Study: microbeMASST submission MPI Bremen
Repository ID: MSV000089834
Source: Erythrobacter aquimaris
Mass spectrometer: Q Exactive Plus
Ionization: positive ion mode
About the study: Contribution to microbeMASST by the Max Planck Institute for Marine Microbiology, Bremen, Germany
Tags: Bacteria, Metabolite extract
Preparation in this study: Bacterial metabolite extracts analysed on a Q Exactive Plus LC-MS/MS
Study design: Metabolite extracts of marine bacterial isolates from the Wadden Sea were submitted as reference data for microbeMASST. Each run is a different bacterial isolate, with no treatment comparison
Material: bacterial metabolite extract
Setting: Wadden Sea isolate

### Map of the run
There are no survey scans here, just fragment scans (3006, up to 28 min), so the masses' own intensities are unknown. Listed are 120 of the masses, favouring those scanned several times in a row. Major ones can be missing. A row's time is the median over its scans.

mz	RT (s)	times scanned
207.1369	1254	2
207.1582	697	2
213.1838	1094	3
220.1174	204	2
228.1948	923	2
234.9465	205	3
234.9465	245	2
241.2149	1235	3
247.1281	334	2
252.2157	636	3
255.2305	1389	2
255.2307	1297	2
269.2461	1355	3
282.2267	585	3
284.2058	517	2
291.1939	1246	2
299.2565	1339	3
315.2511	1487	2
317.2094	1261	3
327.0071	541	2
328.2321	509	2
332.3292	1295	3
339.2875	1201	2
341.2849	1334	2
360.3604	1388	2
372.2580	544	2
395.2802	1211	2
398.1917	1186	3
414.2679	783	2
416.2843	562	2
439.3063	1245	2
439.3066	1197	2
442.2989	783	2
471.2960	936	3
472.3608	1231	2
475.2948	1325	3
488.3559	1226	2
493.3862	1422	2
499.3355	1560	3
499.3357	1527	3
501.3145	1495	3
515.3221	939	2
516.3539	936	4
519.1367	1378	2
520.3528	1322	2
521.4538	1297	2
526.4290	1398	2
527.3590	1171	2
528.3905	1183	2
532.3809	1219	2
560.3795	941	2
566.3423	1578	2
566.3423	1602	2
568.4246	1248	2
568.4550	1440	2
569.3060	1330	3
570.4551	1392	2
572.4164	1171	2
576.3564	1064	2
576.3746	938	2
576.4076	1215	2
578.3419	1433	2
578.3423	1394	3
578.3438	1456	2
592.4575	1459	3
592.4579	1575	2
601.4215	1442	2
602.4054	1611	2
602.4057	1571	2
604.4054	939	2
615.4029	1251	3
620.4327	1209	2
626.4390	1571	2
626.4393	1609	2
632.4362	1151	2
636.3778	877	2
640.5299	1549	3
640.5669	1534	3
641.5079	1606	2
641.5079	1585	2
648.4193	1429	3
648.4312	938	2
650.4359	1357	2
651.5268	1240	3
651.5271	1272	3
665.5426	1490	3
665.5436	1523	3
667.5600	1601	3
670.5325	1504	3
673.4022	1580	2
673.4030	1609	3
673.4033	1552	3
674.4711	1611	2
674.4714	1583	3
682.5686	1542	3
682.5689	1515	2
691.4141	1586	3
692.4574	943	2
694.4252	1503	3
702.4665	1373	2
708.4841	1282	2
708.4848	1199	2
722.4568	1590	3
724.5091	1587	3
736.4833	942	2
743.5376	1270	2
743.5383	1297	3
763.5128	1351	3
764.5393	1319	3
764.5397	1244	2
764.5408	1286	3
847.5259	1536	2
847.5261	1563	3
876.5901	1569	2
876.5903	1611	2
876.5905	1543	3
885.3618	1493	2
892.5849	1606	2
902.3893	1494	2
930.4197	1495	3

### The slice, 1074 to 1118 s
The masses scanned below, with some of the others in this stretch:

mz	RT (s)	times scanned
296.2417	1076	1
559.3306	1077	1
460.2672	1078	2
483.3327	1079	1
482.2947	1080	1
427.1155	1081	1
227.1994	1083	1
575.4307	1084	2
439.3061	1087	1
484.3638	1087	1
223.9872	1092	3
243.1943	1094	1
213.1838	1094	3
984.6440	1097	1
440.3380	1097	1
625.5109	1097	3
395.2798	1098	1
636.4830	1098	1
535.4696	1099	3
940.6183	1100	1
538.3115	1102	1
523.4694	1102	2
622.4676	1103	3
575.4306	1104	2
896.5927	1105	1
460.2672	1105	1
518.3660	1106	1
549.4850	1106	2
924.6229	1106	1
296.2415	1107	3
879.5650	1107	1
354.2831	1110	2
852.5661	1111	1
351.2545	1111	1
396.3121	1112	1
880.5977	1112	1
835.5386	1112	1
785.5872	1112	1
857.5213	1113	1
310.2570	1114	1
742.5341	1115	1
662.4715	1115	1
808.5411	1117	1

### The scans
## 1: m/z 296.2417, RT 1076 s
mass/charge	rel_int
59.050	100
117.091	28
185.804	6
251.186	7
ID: C14H34NO5+; most likely C14H30O5 as [M+NH4]+. No structure assigned.
Fragment ions:
- 59.050: C3H7O+
- 117.091: C6H13O2+
Chance of each structure for C14H30O5 [M+NH4]+:
- CCOCC(C)OCC(C)OCC(C)OCC(C)O: 0.27
- 2-[2-[2-(2-ethoxypropoxy)propoxy]propoxy]propan-1-ol, CCOC(C)COC(C)COC(C)COC(C)CO: 0.08
- CCOCCCOCCCOCCCOCCCO (in silico): 0.03
- none of these: 0.62

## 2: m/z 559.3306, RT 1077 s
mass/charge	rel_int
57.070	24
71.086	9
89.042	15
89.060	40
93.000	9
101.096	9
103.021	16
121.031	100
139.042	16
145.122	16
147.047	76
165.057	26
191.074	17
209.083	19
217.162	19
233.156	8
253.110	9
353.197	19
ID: Fragments with one fitting formula: 101.096 C6H13O+, 89.060 C4H9O2+, 71.086 C5H11+, 57.070 C4H9+. Often a marker: 89.060 (polyethylene glycol unit); isomers are possible. No confident formula. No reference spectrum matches.

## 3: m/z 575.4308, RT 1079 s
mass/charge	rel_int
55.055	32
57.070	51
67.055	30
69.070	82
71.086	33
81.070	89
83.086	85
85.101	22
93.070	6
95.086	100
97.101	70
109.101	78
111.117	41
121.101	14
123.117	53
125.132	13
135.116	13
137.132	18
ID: Tentative composition C32H63O6S+. Another ion of the same compound would help confirm this.
Fragment ions:
- 55.055: C4H7+
- 57.070: C4H9+
- 67.055: C5H7+
- 69.070: C5H9+
- 71.086: C5H11+
- 81.070: C6H9+
- 83.086: C6H11+
- 85.101: C6H13+
- 93.070: C7H9+
- 95.086: C7H11+
- 97.101: C7H13+
- 109.101: C8H13+
- 111.117: C8H15+
- 121.101: C9H13+
- 123.117: C9H15+
- 125.132: C9H17+
- 135.116: C10H15+
- 137.132: C10H17+

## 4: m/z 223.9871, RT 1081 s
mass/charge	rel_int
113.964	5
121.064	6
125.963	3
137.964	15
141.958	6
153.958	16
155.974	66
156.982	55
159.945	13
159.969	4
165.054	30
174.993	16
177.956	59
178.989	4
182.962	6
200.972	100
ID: Reads as inorganic or metal-containing ion.

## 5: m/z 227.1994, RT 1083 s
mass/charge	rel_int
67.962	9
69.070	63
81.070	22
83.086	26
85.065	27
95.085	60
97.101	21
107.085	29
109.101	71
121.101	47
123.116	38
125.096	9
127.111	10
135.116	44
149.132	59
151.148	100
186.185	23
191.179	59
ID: C14H27O2+; most likely C14H26O2 as [M+H]+. No structure assigned.
Fragment ions:
- 69.070: C5H9+
- 81.070: C6H9+
- 83.086: C6H11+
- 85.065: C5H9O+
- 95.085: C7H11+
- 97.101: C7H13+
- 107.085: C8H11+
- 109.101: C8H13+
- 121.101: C9H13+
- 123.116: C9H15+
- 125.096: C8H13O+
- 127.111: C8H15O+
- 149.132: C11H17+
- 151.148: C11H19+ (loss of C3H8O2)
- 191.179: C14H23+ (loss of 2 H2O)

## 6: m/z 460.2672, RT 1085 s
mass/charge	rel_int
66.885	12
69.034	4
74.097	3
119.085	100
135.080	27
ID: Tentative formulas, best first: C26H38NO6+, score 0.67. Under C26H38NO6+: assigned product ions: 135.080 C9H11O+, 119.085 C9H11+. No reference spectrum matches.

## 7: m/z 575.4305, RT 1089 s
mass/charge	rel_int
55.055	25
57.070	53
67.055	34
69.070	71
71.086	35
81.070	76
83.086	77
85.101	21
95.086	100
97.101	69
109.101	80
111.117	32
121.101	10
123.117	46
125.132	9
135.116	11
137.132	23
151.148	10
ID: Tentative composition C32H63O6S+. Another ion of the same compound would help confirm this.
Fragment ions:
- 55.055: C4H7+
- 57.070: C4H9+
- 67.055: C5H7+
- 69.070: C5H9+
- 71.086: C5H11+
- 81.070: C6H9+
- 83.086: C6H11+
- 85.101: C6H13+
- 95.086: C7H11+
- 97.101: C7H13+
- 109.101: C8H13+
- 111.117: C8H15+
- 121.101: C9H13+
- 123.117: C9H15+
- 125.132: C9H17+
- 135.116: C10H15+
- 137.132: C10H17+
- 151.148: C11H19+

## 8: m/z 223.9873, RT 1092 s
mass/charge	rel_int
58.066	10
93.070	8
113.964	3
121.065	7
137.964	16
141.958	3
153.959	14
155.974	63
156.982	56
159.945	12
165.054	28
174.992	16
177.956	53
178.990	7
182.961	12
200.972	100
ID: Reads as inorganic or metal-containing ion.

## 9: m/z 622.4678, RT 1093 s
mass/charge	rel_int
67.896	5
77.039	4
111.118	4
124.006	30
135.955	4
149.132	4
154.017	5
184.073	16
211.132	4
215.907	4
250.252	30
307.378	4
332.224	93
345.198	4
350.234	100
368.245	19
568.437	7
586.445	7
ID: Tentative composition C33H68NO7S+. Another ion of the same compound would help confirm this.
Fragment ions:
- 124.006: C2H6NO3S+
- 149.132: C11H17+
- 154.017: C3H8NO4S+
- 211.132: C12H19O3+
- 250.252: C17H32N+
- 332.224: C17H34NO3S+
- 350.234: C17H36NO4S+
- 368.245: C17H38NO5S+
- 568.437: C33H62NO4S+ (loss of 3 H2O)

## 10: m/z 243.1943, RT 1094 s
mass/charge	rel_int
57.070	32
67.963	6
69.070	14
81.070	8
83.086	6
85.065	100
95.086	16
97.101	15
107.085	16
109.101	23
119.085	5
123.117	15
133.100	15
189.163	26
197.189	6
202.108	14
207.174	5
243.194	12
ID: C14H27O3+; most likely C14H26O3 as [M+H]+. No structure assigned.
Fragment ions:
- 57.070: C4H9+
- 69.070: C5H9+
- 81.070: C6H9+
- 83.086: C6H11+
- 85.065: C5H9O+
- 95.086: C7H11+
- 97.101: C7H13+
- 107.085: C8H11+
- 109.101: C8H13+
- 119.085: C9H11+
- 123.117: C9H15+
- 133.100: C10H13+
- 189.163: C14H21+ (loss of 3 H2O)
- 197.189: C13H25O+ (loss of CH2O2)
- 207.174: C14H23O+ (loss of 2 H2O)
- 243.194: precursor
Chance of each structure for C14H26O3 [M+H]+:
- 10-keto myristic acid, CCCCC(=O)CCCCCCCCC(=O)O: 0.16
- none of these: 0.84

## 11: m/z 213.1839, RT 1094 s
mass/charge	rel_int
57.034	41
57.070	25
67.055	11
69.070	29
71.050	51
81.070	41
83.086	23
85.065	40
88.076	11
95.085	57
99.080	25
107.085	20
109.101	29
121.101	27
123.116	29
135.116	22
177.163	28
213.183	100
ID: C13H25O2+; most likely C13H24O2 as [M+H]+. No structure assigned.
Fragment ions:
- 57.034: C3H5O+
- 57.070: C4H9+
- 67.055: C5H7+
- 69.070: C5H9+
- 71.050: C4H7O+
- 81.070: C6H9+
- 83.086: C6H11+
- 85.065: C5H9O+
- 95.085: C7H11+
- 99.080: C6H11O+
- 107.085: C8H11+
- 109.101: C8H13+
- 123.116: C9H15+ (loss of C4H10O2)
- 135.116: C10H15+
- 177.163: C13H21+ (loss of 2 H2O)
- 213.183: precursor
Chance of each structure for C13H24O2 [M+H]+:
- CCCCC(=O)CCCCCCC(C)=O (in silico): 0.07
- none of these: 0.93

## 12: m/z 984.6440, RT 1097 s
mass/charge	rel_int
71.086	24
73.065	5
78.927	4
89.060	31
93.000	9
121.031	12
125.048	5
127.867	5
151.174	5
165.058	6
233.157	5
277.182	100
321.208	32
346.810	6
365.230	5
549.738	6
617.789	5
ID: Fragments with one fitting formula: 89.060 C4H9O2+, 73.065 C4H9O+, 71.086 C5H11+. Often a marker: 89.060 (polyethylene glycol unit); isomers are possible. No confident formula. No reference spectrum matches.

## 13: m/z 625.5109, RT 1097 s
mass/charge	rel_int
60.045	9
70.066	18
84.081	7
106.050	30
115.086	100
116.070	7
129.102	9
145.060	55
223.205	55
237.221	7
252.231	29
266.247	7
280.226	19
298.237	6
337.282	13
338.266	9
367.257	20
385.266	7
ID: C36H69N2O6+; most likely C36H68N2O6 as [M+H]+. No structure assigned.
Fragment ions:
- 60.045: C2H6NO+
- 70.066: C4H8N+
- 84.081: C5H10N+
- 106.050: C3H8NO3+
- 115.086: C5H11N2O+
- 116.070: C5H10NO2+
- 129.102: C6H13N2O+
- 145.060: C5H9N2O3+
- 223.205: C15H27O+
- 237.221: C16H29O+
- 252.231: C16H30NO+
- 266.247: C17H32NO+
- 280.226: C17H30NO2+
- 298.237: C17H32NO3+
- 367.257: C20H35N2O4+

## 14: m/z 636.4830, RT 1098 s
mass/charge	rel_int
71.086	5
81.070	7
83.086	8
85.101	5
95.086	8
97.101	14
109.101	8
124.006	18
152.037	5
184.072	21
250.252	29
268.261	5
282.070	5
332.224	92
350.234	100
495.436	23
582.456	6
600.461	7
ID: Tentative composition C34H70NO7S+.
Fragment ions:
- 71.086: C5H11+
- 81.070: C6H9+
- 83.086: C6H11+
- 85.101: C6H13+
- 95.086: C7H11+
- 97.101: C7H13+
- 109.101: C8H13+
- 124.006: C2H6NO3S+
- 152.037: C4H10NO3S+
- 250.252: C17H32N+
- 332.224: C17H34NO3S+
- 350.234: C17H36NO4S+
- 582.456: C34H64NO4S+ (loss of 3 H2O)

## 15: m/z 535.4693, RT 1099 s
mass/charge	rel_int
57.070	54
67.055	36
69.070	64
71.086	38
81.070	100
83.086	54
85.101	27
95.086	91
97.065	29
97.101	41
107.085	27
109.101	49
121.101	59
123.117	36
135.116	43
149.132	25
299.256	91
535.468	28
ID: Composition C34H63O4+; not identified further.
Fragment ions:
- 57.070: C4H9+
- 67.055: C5H7+
- 69.070: C5H9+
- 71.086: C5H11+
- 81.070: C6H9+
- 83.086: C6H11+
- 85.101: C6H13+
- 95.086: C7H11+
- 97.065: C6H9O+
- 97.101: C7H13+
- 107.085: C8H11+
- 109.101: C8H13+
- 121.101: C9H13+
- 123.117: C9H15+
- 135.116: C10H15+
- 149.132: C11H17+
- 299.256: C18H35O3+
- 535.468: precursor

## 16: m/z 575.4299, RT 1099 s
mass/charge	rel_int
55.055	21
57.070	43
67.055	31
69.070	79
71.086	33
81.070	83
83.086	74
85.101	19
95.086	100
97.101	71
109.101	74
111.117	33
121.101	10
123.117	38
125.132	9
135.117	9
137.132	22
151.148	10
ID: Tentative composition C32H63O6S+. Another ion of the same compound would help confirm this.
Fragment ions:
- 55.055: C4H7+
- 57.070: C4H9+
- 67.055: C5H7+
- 69.070: C5H9+
- 71.086: C5H11+
- 81.070: C6H9+
- 83.086: C6H11+
- 85.101: C6H13+
- 95.086: C7H11+
- 97.101: C7H13+
- 109.101: C8H13+
- 111.117: C8H15+
- 121.101: C9H13+
- 123.117: C9H15+
- 125.132: C9H17+
- 135.117: C10H15+
- 137.132: C10H17+
- 151.148: C11H19+

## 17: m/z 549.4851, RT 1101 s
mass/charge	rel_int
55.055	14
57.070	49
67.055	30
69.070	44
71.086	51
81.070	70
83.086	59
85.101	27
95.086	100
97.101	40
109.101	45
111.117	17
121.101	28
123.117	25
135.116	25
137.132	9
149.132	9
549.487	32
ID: C35H65O4+; most likely C35H66O5 as [M+H-H2O]+. No structure assigned.
Fragment ions:
- 55.055: C4H7+
- 57.070: C4H9+
- 67.055: C5H7+
- 69.070: C5H9+
- 71.086: C5H11+
- 81.070: C6H9+
- 83.086: C6H11+
- 85.101: C6H13+
- 95.086: C7H11+
- 97.101: C7H13+
- 109.101: C8H13+
- 111.117: C8H15+
- 121.101: C9H13+
- 123.117: C9H15+
- 135.116: C10H15+
- 137.132: C10H17+
- 149.132: C11H17+
- 549.487: precursor

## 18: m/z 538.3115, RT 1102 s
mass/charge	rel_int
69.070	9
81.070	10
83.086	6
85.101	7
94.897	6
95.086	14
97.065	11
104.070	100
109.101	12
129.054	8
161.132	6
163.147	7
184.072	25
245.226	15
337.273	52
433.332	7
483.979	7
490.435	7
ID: Fragments with one fitting formula: 163.147 C12H19+, 161.132 C12H17+, 129.054 C6H9O3+, 109.101 C8H13+, 104.070 C4H10NO2+, 97.065 C6H9O+, 95.086 C7H11+, 85.101 C6H13+, 83.086 C6H11+, 81.070 C6H9+, 69.070 C5H9+. Tentative formulas, best first: C25H49NO9P+, score 0.47. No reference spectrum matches.

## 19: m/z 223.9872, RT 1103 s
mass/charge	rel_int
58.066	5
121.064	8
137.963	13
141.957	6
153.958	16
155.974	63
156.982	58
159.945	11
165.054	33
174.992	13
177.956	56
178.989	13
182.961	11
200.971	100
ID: Reads as inorganic or metal-containing ion.

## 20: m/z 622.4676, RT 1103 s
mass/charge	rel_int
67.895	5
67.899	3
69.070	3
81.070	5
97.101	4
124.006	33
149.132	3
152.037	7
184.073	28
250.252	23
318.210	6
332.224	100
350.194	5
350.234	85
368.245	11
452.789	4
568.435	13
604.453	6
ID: Tentative composition C33H68NO7S+. Another ion of the same compound would help confirm this.
Fragment ions:
- 81.070: C6H9+
- 97.101: C7H13+
- 124.006: C2H6NO3S+
- 152.037: C4H10NO3S+
- 250.252: C17H32N+
- 318.210: C16H32NO3S+
- 332.224: C17H34NO3S+
- 350.234: C17H36NO4S+
- 368.245: C17H38NO5S+

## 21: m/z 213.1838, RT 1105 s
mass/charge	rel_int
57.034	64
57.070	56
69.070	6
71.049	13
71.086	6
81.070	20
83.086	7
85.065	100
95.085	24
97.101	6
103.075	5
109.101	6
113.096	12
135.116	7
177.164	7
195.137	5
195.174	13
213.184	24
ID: C13H25O2+; most likely C13H24O2 as [M+H]+. No structure assigned.
Fragment ions:
- 57.034: C3H5O+
- 57.070: C4H9+
- 69.070: C5H9+
- 71.049: C4H7O+
- 71.086: C5H11+
- 81.070: C6H9+
- 83.086: C6H11+
- 85.065: C5H9O+
- 95.085: C7H11+
- 97.101: C7H13+
- 103.075: C5H11O2+
- 109.101: C8H13+
- 113.096: C7H13O+
- 135.116: C10H15+
- 177.164: C13H21+ (loss of 2 H2O)
- 195.174: C13H23O+ (loss of H2O)
- 213.184: precursor
Chance of each structure for C13H24O2 [M+H]+:
- CCCCC(=O)CCCCCCC(C)=O (in silico): 0.07
- none of these: 0.93

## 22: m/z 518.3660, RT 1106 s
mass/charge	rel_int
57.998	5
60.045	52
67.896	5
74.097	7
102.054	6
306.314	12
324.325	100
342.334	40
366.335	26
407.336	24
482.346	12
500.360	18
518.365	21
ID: Tentative composition C27H52NO8+.
Fragment ions:
- 60.045: C2H6NO+
- 74.097: C4H12N+
- 102.054: C4H8NO2+
- 306.314: C21H40N+
- 324.325: C21H42NO+
- 366.335: C23H44NO2+
- 407.336: C22H47O6+
- 482.346: C27H48NO6+ (loss of 2 H2O)
- 518.365: precursor

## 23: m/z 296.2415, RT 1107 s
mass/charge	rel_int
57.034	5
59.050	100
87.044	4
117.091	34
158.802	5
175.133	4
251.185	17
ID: C14H34NO5+; most likely C14H30O5 as [M+NH4]+. No structure assigned.
Fragment ions:
- 57.034: C3H5O+
- 59.050: C3H7O+
- 117.091: C6H13O2+
- 251.185: C12H27O5+ (loss of C2H7N)
Chance of each structure for C14H30O5 [M+NH4]+:
- CCOCC(C)OCC(C)OCC(C)OCC(C)O: 0.27
- 2-[2-[2-(2-ethoxypropoxy)propoxy]propoxy]propan-1-ol, CCOC(C)COC(C)COC(C)COC(C)CO: 0.08
- CCOCCCOCCCOCCCOCCCO (in silico): 0.03
- none of these: 0.62

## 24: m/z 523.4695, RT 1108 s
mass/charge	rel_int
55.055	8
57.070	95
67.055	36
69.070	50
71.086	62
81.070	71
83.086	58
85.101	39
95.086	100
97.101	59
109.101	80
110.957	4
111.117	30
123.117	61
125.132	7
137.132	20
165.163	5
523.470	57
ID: Composition C33H63O4+; not identified further.
Fragment ions:
- 55.055: C4H7+
- 57.070: C4H9+
- 67.055: C5H7+
- 69.070: C5H9+
- 71.086: C5H11+
- 81.070: C6H9+
- 83.086: C6H11+
- 85.101: C6H13+
- 95.086: C7H11+
- 97.101: C7H13+
- 109.101: C8H13+
- 111.117: C8H15+
- 123.117: C9H15+
- 125.132: C9H17+
- 137.132: C10H17+
- 165.163: C12H21+
- 523.470: precursor

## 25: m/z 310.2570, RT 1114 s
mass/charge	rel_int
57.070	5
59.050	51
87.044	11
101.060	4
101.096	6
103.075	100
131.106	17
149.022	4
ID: C15H36NO5+; most likely C15H32O5 as [M+NH4]+. No structure assigned.
Fragment ions:
- 57.070: C4H9+
- 59.050: C3H7O+
- 87.044: C4H7O2+
- 101.060: C5H9O2+
- 101.096: C6H13O+
- 103.075: C5H11O2+
- 131.106: C7H15O2+
Chance of each structure for C15H32O5 [M+NH4]+:
- CCCCOCCOCCOCOCCOCCCC (in silico): 0.19
- none of these: 0.81

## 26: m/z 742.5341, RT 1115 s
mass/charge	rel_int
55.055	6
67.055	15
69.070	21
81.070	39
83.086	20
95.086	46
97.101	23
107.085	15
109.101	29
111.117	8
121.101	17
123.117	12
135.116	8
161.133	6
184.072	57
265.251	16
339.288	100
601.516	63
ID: Composition C41H77NO8P+; not identified further.
Fragment ions:
- 55.055: C4H7+
- 67.055: C5H7+
- 69.070: C5H9+
- 81.070: C6H9+
- 83.086: C6H11+
- 95.086: C7H11+
- 97.101: C7H13+
- 107.085: C8H11+
- 109.101: C8H13+
- 111.117: C8H15+
- 121.101: C9H13+
- 123.117: C9H15+
- 135.116: C10H15+
- 161.133: C12H17+
- 184.072: C5H15NO4P+
- 265.251: C18H33O+
- 339.288: C21H39O3+
- 601.516: C39H69O4+

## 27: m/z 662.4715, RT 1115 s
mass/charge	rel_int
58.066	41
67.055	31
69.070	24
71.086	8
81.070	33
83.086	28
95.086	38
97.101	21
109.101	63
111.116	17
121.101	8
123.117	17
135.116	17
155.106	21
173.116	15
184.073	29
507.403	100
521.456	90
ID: Composition C35H69NO8P+; not identified further.
Fragment ions:
- 58.066: C3H8N+
- 67.055: C5H7+
- 69.070: C5H9+
- 71.086: C5H11+
- 81.070: C6H9+
- 83.086: C6H11+
- 95.086: C7H11+
- 97.101: C7H13+
- 109.101: C8H13+
- 111.116: C8H15+
- 121.101: C9H13+
- 123.117: C9H15+
- 135.116: C10H15+
- 155.106: C9H15O2+
- 173.116: C9H17O3+
- 184.073: C5H15NO4P+
- 507.403: C31H55O5+
- 521.456: C33H61O4+

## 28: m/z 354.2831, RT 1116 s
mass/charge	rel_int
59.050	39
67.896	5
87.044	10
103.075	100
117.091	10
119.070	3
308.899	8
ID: C17H40NO6+; most likely C17H36O6 as [M+NH4]+. No structure assigned. Likely class: Organooxygen compounds.
Fragment ions:
- 59.050: C3H7O+
- 87.044: C4H7O2+
- 103.075: C5H11O2+
- 117.091: C6H13O2+
Chance of each structure for C17H36O6 [M+NH4]+:
- CCCCOCCOCCOCOCCOCCOCCCC: 0.24
- none of these: 0.76

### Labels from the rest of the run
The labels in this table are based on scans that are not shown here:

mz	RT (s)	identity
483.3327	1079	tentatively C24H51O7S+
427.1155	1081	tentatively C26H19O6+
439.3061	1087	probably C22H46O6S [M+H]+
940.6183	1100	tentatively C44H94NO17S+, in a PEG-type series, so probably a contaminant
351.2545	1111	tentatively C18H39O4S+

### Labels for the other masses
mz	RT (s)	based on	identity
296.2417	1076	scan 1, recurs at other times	probably C14H30O5 [M+NH4]+ (perhaps background, or a peak's tail)
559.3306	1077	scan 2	unassigned
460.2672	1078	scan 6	unassigned
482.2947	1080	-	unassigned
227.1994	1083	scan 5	probably C14H26O2 [M+H]+
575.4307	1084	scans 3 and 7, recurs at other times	tentatively C32H63O6S+ (perhaps background, or a peak's tail)
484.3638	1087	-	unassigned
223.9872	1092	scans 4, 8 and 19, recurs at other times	probably an inorganic or metal-containing ion (perhaps background, or a peak's tail)
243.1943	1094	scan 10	probably C14H26O3 [M+H]+
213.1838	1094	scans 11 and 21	probably C13H24O2 [M+H]+
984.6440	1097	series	likely an ethoxylated polymer, one of a series 44.026 Da apart in neutral mass
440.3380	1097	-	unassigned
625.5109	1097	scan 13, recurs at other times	probably C36H68N2O6 [M+H]+ (perhaps background, or a peak's tail)
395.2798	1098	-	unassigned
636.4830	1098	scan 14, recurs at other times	tentatively C34H70NO7S+ (perhaps background, or a peak's tail)
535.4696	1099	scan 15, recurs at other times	C34H63O4+ (perhaps background, or a peak's tail)
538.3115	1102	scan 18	unassigned
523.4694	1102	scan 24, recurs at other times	C33H63O4+ (perhaps background, or a peak's tail)
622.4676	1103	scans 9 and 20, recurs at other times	tentatively C33H68NO7S+ (perhaps background, or a peak's tail)
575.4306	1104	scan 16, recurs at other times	tentatively C32H63O6S+ (perhaps background, or a peak's tail)
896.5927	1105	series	likely an ethoxylated polymer, one of a series 44.026 Da apart in neutral mass
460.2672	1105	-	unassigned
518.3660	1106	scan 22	tentatively C27H52NO8+
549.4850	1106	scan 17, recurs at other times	probably C35H66O5 [M+H-H2O]+ (perhaps background, or a peak's tail)
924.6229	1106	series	likely an ethoxylated polymer, one of a series 44.026 Da apart in neutral mass
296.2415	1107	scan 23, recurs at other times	probably C14H30O5 [M+NH4]+ (perhaps background, or a peak's tail)
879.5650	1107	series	likely an ethoxylated polymer, one of a series 44.026 Da apart in neutral mass
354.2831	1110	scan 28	probably C17H36O6 [M+NH4]+
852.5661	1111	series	likely an ethoxylated polymer, one of a series 44.026 Da apart in neutral mass
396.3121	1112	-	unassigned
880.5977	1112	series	likely an ethoxylated polymer, one of a series 44.026 Da apart in neutral mass
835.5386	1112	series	likely an ethoxylated polymer, one of a series 44.026 Da apart in neutral mass
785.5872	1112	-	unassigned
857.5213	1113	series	likely an ethoxylated polymer, one of a series 44.026 Da apart in neutral mass
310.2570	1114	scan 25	probably C15H32O5 [M+NH4]+
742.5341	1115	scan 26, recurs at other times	C41H77NO8P+ (perhaps background, or a peak's tail)
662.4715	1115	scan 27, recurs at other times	C35H69NO8P+ (perhaps background, or a peak's tail)
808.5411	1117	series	likely an ethoxylated polymer, one of a series 44.026 Da apart in neutral mass